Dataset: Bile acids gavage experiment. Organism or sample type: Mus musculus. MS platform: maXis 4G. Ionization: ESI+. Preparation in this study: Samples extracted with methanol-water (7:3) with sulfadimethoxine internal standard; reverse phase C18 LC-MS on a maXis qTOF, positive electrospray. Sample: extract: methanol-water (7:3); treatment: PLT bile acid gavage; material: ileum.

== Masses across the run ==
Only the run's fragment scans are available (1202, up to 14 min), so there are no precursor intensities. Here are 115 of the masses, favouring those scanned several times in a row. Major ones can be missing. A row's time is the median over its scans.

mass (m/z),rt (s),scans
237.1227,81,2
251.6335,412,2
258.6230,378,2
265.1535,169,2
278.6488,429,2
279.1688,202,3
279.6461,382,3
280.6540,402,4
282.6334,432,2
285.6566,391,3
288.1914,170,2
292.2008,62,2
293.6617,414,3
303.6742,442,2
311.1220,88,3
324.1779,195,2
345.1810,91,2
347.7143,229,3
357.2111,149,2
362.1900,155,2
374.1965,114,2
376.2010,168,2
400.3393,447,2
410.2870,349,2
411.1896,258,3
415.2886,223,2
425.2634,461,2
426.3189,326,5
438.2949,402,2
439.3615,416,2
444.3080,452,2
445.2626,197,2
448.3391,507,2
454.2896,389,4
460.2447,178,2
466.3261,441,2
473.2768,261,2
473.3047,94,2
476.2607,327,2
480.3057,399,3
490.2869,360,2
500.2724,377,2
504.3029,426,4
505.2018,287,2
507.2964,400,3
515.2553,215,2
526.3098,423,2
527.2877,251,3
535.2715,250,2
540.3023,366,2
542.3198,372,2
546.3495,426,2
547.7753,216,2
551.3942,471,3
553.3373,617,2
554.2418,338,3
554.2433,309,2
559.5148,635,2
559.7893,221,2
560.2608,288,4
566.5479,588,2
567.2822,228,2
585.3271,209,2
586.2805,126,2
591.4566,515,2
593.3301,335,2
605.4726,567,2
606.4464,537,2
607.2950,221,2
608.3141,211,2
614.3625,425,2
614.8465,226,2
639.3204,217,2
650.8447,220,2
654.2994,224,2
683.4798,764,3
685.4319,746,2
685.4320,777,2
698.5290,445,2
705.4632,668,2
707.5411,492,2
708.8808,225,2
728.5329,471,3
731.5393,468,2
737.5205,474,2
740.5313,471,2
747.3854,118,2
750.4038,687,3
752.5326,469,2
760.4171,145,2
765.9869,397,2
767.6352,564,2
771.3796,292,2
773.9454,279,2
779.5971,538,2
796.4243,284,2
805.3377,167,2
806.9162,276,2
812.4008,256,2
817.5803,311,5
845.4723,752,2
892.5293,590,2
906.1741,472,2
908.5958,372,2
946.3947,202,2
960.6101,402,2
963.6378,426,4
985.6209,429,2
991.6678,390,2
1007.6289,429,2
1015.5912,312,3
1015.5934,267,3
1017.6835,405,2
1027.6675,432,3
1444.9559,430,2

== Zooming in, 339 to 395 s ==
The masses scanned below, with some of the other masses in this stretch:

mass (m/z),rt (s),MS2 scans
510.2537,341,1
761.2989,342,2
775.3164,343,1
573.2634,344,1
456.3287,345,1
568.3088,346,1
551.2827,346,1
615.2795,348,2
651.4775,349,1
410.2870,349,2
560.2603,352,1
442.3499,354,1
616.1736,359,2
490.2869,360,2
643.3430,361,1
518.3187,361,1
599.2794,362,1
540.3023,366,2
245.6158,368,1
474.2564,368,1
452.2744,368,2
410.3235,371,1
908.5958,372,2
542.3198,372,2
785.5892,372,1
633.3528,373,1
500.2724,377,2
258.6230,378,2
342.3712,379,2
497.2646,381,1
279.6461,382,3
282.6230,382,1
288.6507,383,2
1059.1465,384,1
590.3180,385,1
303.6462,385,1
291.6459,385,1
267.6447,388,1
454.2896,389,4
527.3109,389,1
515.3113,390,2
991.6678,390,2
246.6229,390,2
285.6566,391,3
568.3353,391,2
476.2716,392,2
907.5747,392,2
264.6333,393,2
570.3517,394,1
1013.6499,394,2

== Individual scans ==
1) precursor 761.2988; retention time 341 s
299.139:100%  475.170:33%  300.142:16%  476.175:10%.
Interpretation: Tentatively Bilirubin glucuronide, C=CC1=C(C)C(=Cc2[nH]c(Cc3[nH]c(C=C4NC(=O)C(C)=C4C=C)c(C)c3CCC(=O)O)c(CCC(=O)OC3OC(C(=O)O)C(O)C(O)C3O)c2C)NC1=O or a related isomer (C39H44N4O12, [M+H]+).
Fragment ions:
- m/z 299.139 C14H21NO6+•
Chance of each structure for C39H44N4O12 [M+H]+:
- 0.23 Bilirubin glucuronide, C=CC1=C(C)C(=Cc2[nH]c(Cc3[nH]c(C=C4NC(=O)C(C)=C4C=C)c(C)c3CCC(=O)O)c(CCC(=O)OC3OC(C(=O)O)C(O)C(O)C3O)c2C)NC1=O
- 0.21 mono(glucosyluronic acid)bilirubin, C=CC1=C(C)C(=Cc2[nH]c(Cc3[nH]c(C=C4NC(=O)C(C)=C4C=C)c(C)c3CCC(=O)OC3OC(C(=O)O)C(O)C(O)C3O)c(CCC(=O)O)c2C)NC1=O
- 0.03 C=CC1=C(C)C(=Cc2[nH]c(Cc3[nH]c(C=C4NC(=O)C(C)=C4C=C)c(C)c3CCC(=O)O)c(CCC(=O)OC3C(O)C(O)OC(C(=O)O)C3O)c2C)NC1=O
- 0.03 C=CC1=C(C)C(=Cc2[nH]c(Cc3[nH]c(C=C4NC(=O)C(C)=C4C=C)c(C)c3CCC(=O)O)c(CCC(=O)OC3C(O)OC(C(=O)O)C(O)C3O)c2C)NC1=O
- 0.50 none of these

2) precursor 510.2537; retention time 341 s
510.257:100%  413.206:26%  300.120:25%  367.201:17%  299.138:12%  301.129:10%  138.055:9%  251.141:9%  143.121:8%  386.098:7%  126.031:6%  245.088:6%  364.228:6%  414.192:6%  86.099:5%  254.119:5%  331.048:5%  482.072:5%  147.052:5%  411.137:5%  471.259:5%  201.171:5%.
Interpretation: Ion formula probably C26H37N3NaO6+. This ion alone may not settle the call.
Fragment ions:
- m/z 126.031 C4H4N3O2+
- m/z 138.055 C7H8NO2+
- m/z 254.119 C16H16NO2+
- m/z 299.138 C15H20N2NaO3+
- m/z 367.201 C20H28N2NaO3+
- m/z 413.206 C21H30N2NaO5+ (loss of C5H7NO)
- m/z 510.257 precursor

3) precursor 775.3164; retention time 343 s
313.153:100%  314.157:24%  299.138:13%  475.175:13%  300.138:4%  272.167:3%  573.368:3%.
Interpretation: Likely formula C40H46N4O12 ([M+H]+, ion C40H47N4O12+). Likely class: Tetrapyrroles and derivatives.
Fragment ions:
- m/z 313.153 C13H21N4O5+

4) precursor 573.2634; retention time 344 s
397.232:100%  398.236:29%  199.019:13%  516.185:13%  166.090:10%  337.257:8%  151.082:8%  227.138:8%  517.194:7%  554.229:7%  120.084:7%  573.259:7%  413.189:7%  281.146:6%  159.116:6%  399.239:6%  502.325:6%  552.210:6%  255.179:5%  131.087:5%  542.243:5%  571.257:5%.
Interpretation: Ion formula probably C29H42NaO10+. This ion alone may not settle the call.

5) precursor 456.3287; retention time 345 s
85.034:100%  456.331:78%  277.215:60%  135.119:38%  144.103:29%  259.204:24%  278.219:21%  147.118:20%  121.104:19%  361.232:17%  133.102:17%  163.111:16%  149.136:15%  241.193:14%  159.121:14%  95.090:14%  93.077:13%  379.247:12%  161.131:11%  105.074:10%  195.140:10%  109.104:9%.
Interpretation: Ion formula probably C25H46NO6+. This scan alone may not settle the call. Much of the strong signal is not assigned to this ion.

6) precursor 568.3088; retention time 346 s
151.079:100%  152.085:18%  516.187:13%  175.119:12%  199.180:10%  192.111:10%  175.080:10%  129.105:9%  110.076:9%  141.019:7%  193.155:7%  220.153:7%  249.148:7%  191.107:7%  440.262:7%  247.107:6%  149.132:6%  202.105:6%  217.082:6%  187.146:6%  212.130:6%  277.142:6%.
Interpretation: The ion is C29H46NO10+. This scan alone may not settle the call. Much of the strong signal is not assigned to this ion.

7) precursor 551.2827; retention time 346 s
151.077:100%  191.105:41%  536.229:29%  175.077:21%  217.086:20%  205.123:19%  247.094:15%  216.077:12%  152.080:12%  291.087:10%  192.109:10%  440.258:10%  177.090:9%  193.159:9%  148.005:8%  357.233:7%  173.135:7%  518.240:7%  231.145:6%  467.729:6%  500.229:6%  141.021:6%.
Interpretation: Ion formula probably C29H43O10+. This ion alone may not settle the call.
Fragment ions:
- m/z 151.077 C9H11O2+
- m/z 175.077 C11H11O2+
- m/z 193.159 C13H21O+
- m/z 205.123 C13H17O2+
- m/z 217.086 C13H13O3+
- m/z 291.087 C15H15O6+

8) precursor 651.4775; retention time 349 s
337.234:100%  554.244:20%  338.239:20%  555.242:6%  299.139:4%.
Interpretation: The ion is C36H68NaO8+. This ion alone may not settle the call.

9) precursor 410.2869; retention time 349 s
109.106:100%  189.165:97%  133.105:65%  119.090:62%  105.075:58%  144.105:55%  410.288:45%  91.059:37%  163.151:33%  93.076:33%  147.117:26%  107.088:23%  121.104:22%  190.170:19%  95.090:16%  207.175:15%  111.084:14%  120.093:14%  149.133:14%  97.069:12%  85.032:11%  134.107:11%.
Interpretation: Small ions: 149.133 C11H17+, 147.117 C11H15+.

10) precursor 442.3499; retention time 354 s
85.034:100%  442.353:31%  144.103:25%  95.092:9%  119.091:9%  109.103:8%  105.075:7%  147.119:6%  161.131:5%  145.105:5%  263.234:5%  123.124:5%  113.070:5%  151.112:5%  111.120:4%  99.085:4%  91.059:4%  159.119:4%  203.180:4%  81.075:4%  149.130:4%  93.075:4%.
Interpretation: Ion formula probably C25H48NO5+. Much of the strong signal is not assigned to this ion.

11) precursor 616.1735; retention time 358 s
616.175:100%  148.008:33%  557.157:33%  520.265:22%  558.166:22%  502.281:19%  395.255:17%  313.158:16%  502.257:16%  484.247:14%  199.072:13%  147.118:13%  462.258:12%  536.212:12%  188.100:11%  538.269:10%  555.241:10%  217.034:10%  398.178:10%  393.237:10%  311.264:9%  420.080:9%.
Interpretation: Mass differences fit HPO3 to 536.212. Small ions: 147.118 C11H15+.

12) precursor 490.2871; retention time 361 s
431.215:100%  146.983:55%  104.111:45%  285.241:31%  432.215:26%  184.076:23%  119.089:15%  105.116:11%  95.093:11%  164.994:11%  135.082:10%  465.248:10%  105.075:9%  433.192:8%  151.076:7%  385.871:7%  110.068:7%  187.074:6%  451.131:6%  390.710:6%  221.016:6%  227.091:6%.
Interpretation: The ion is C22H46NNaO7P+.

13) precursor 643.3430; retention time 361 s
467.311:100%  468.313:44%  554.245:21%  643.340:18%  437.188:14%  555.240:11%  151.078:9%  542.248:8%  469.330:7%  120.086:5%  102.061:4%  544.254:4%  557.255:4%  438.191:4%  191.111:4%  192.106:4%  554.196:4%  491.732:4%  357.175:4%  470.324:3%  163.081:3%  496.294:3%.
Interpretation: Ion formula probably C34H52NaO10+. This scan alone may not settle the call.

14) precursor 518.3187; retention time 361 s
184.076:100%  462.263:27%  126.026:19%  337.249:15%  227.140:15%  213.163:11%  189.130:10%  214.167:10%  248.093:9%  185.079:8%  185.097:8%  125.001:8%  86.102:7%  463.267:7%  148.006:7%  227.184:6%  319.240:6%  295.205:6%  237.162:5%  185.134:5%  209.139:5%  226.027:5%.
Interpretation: Ion formula probably C26H49NO7P+. This scan alone may not settle the call.
Fragment ions:
- m/z 125.001 C2H6O4P+
- m/z 184.076 C12H10NO+
- m/z 185.097 C13H13O+
- m/z 185.134 C14H17+
- m/z 226.027 C9H9NO4P+
- m/z 237.162 C11H26O3P+
- m/z 248.093 C13H14NO4+
- m/z 295.205 C14H32O4P+
- m/z 319.240 C17H36O3P+
- m/z 462.263 C22H41NO7P+ (loss of C4H8)

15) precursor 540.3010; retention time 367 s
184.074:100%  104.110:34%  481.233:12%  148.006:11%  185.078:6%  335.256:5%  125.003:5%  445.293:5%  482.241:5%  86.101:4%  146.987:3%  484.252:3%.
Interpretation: Ion formula probably C26H48NNaO7P+.
Fragment ions:
- m/z 335.256 C19H36NaO3+
- m/z 481.233 C23H39NaO7P+ (loss of C3H9N)

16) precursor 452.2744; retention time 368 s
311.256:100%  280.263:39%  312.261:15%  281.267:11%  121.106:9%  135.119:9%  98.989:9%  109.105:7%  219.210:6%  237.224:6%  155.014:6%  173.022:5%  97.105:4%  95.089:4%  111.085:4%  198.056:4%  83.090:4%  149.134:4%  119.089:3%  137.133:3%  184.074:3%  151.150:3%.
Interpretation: The ion is C21H43NO7P+. This scan alone may not settle the call.

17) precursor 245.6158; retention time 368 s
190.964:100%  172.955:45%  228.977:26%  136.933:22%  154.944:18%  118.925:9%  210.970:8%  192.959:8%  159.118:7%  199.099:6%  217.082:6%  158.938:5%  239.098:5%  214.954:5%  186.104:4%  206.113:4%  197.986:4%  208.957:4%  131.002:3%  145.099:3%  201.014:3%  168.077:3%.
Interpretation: Reads as inorganic or metal-containing ion.

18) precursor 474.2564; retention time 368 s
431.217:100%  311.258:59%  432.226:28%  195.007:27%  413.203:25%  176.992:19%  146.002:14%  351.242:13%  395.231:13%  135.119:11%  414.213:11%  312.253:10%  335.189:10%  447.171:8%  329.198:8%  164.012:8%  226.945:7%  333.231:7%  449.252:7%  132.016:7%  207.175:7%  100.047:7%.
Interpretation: Ion formula probably C21H42NNaO7P+. Likely class: Glycerophospholipids.
Fragment ions:
- m/z 207.175 C14H23O+
- m/z 311.258 C17H36NaO3+
- m/z 431.217 C19H37NaO7P+ (loss of C2H5N)

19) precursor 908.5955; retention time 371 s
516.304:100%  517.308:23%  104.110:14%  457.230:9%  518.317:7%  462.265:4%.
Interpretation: Ion formula probably C50H87NO11P+. This scan alone may not settle the call.
Fragment ions:
- m/z 516.304 C30H45O5P+•

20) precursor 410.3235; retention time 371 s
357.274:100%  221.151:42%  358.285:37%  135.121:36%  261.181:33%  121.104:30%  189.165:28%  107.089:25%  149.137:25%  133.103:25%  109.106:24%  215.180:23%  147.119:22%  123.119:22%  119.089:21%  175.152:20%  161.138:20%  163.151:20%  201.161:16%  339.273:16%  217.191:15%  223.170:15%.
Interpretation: The ion is C24H44NO4+. Much of the strong signal is not assigned to this ion.

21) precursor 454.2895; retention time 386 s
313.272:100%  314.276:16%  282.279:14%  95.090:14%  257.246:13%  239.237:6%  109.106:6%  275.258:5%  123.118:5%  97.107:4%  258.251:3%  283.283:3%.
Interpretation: Level 3: LPE 16:0 | C21H44NO7P | [M+H]+.
Fragment ions:
- m/z 123.118 C9H15+
- m/z 239.237 C16H31O+
- m/z 282.279 C18H36NO+

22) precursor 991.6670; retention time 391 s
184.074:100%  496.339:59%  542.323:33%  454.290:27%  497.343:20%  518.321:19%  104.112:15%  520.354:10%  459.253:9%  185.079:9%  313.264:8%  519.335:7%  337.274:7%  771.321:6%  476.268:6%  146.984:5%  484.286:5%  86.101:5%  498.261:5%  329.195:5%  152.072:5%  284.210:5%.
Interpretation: The ion is C48H101N2O14P2+. Likely class: Glycerophospholipids.
Fragment ions:
- m/z 146.984 C4H4O4P+
- m/z 152.072 C8H10NO2+
- m/z 184.074 C5H15NO4P+
- m/z 313.264 C21H33N2+
- m/z 329.195 C12H29N2O8+
- m/z 337.274 C21H37O3+

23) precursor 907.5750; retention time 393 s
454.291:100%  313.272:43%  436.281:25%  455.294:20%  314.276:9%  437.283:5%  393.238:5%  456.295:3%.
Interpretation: Appears at about the same time as scan 21, and together they fit one molecule, C21H44NO7P, as [M+H]+ there and [2M+H]+ here. The ion is then C42H89N2O14P2+.

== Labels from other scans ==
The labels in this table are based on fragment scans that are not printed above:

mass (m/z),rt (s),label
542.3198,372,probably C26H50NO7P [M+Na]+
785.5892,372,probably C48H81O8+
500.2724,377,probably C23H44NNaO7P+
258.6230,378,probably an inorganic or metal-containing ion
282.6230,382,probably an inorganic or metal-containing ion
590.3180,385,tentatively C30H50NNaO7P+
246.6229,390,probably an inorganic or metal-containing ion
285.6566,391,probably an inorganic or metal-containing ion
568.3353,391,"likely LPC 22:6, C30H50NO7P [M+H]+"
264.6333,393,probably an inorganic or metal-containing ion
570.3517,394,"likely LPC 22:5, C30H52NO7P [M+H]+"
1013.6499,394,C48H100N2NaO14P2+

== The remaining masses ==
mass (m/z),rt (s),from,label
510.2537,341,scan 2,tentatively C26H37N3NaO6+
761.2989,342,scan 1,"tentatively Bilirubin glucuronide or an isomer, C39H44N4O12 [M+H]+"
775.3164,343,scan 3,probably C40H46N4O12 [M+H]+
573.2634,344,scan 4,tentatively C29H42NaO10+
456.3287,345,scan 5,tentatively C25H46NO6+ (the spectrum may be mixed)
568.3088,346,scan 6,probably C29H46NO10+ (the spectrum may be mixed)
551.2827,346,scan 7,tentatively C29H43O10+
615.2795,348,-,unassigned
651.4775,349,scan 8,probably C36H68NaO8+
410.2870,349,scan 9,unassigned
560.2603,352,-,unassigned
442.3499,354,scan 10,tentatively C25H48NO5+ (the spectrum may be mixed)
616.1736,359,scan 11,unassigned
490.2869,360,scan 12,probably C22H46NNaO7P+
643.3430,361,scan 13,tentatively C34H52NaO10+
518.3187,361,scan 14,tentatively C26H49NO7P+
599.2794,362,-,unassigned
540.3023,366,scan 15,tentatively C26H48NNaO7P+
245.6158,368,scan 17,probably an inorganic or metal-containing ion
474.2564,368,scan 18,tentatively C21H42NNaO7P+
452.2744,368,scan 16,probably C21H43NO7P+
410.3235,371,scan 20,probably C24H44NO4+ (the spectrum may be mixed)
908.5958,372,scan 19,tentatively C50H87NO11P+
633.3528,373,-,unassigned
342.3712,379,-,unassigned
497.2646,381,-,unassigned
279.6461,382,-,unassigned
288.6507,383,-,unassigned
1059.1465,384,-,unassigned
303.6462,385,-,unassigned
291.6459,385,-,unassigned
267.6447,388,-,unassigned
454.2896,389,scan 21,"LPE 16:0, C21H44NO7P [M+H]+"
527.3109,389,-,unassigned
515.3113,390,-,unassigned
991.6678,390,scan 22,C48H101N2O14P2+
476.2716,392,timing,probably [M+Na]+ of the molecule that gives 454.2896 (LPE 16:0)
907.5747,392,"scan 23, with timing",probably [2M+H]+ of the molecule that gives 454.2896 (LPE 16:0)

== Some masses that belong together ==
- At 389 s, 3 masses probably come from one molecule, LPE 16:0 (C21H44NO7P): 454.2896 [M+H]+, 476.2716 [M+Na]+ and 907.5747 [2M+H]+.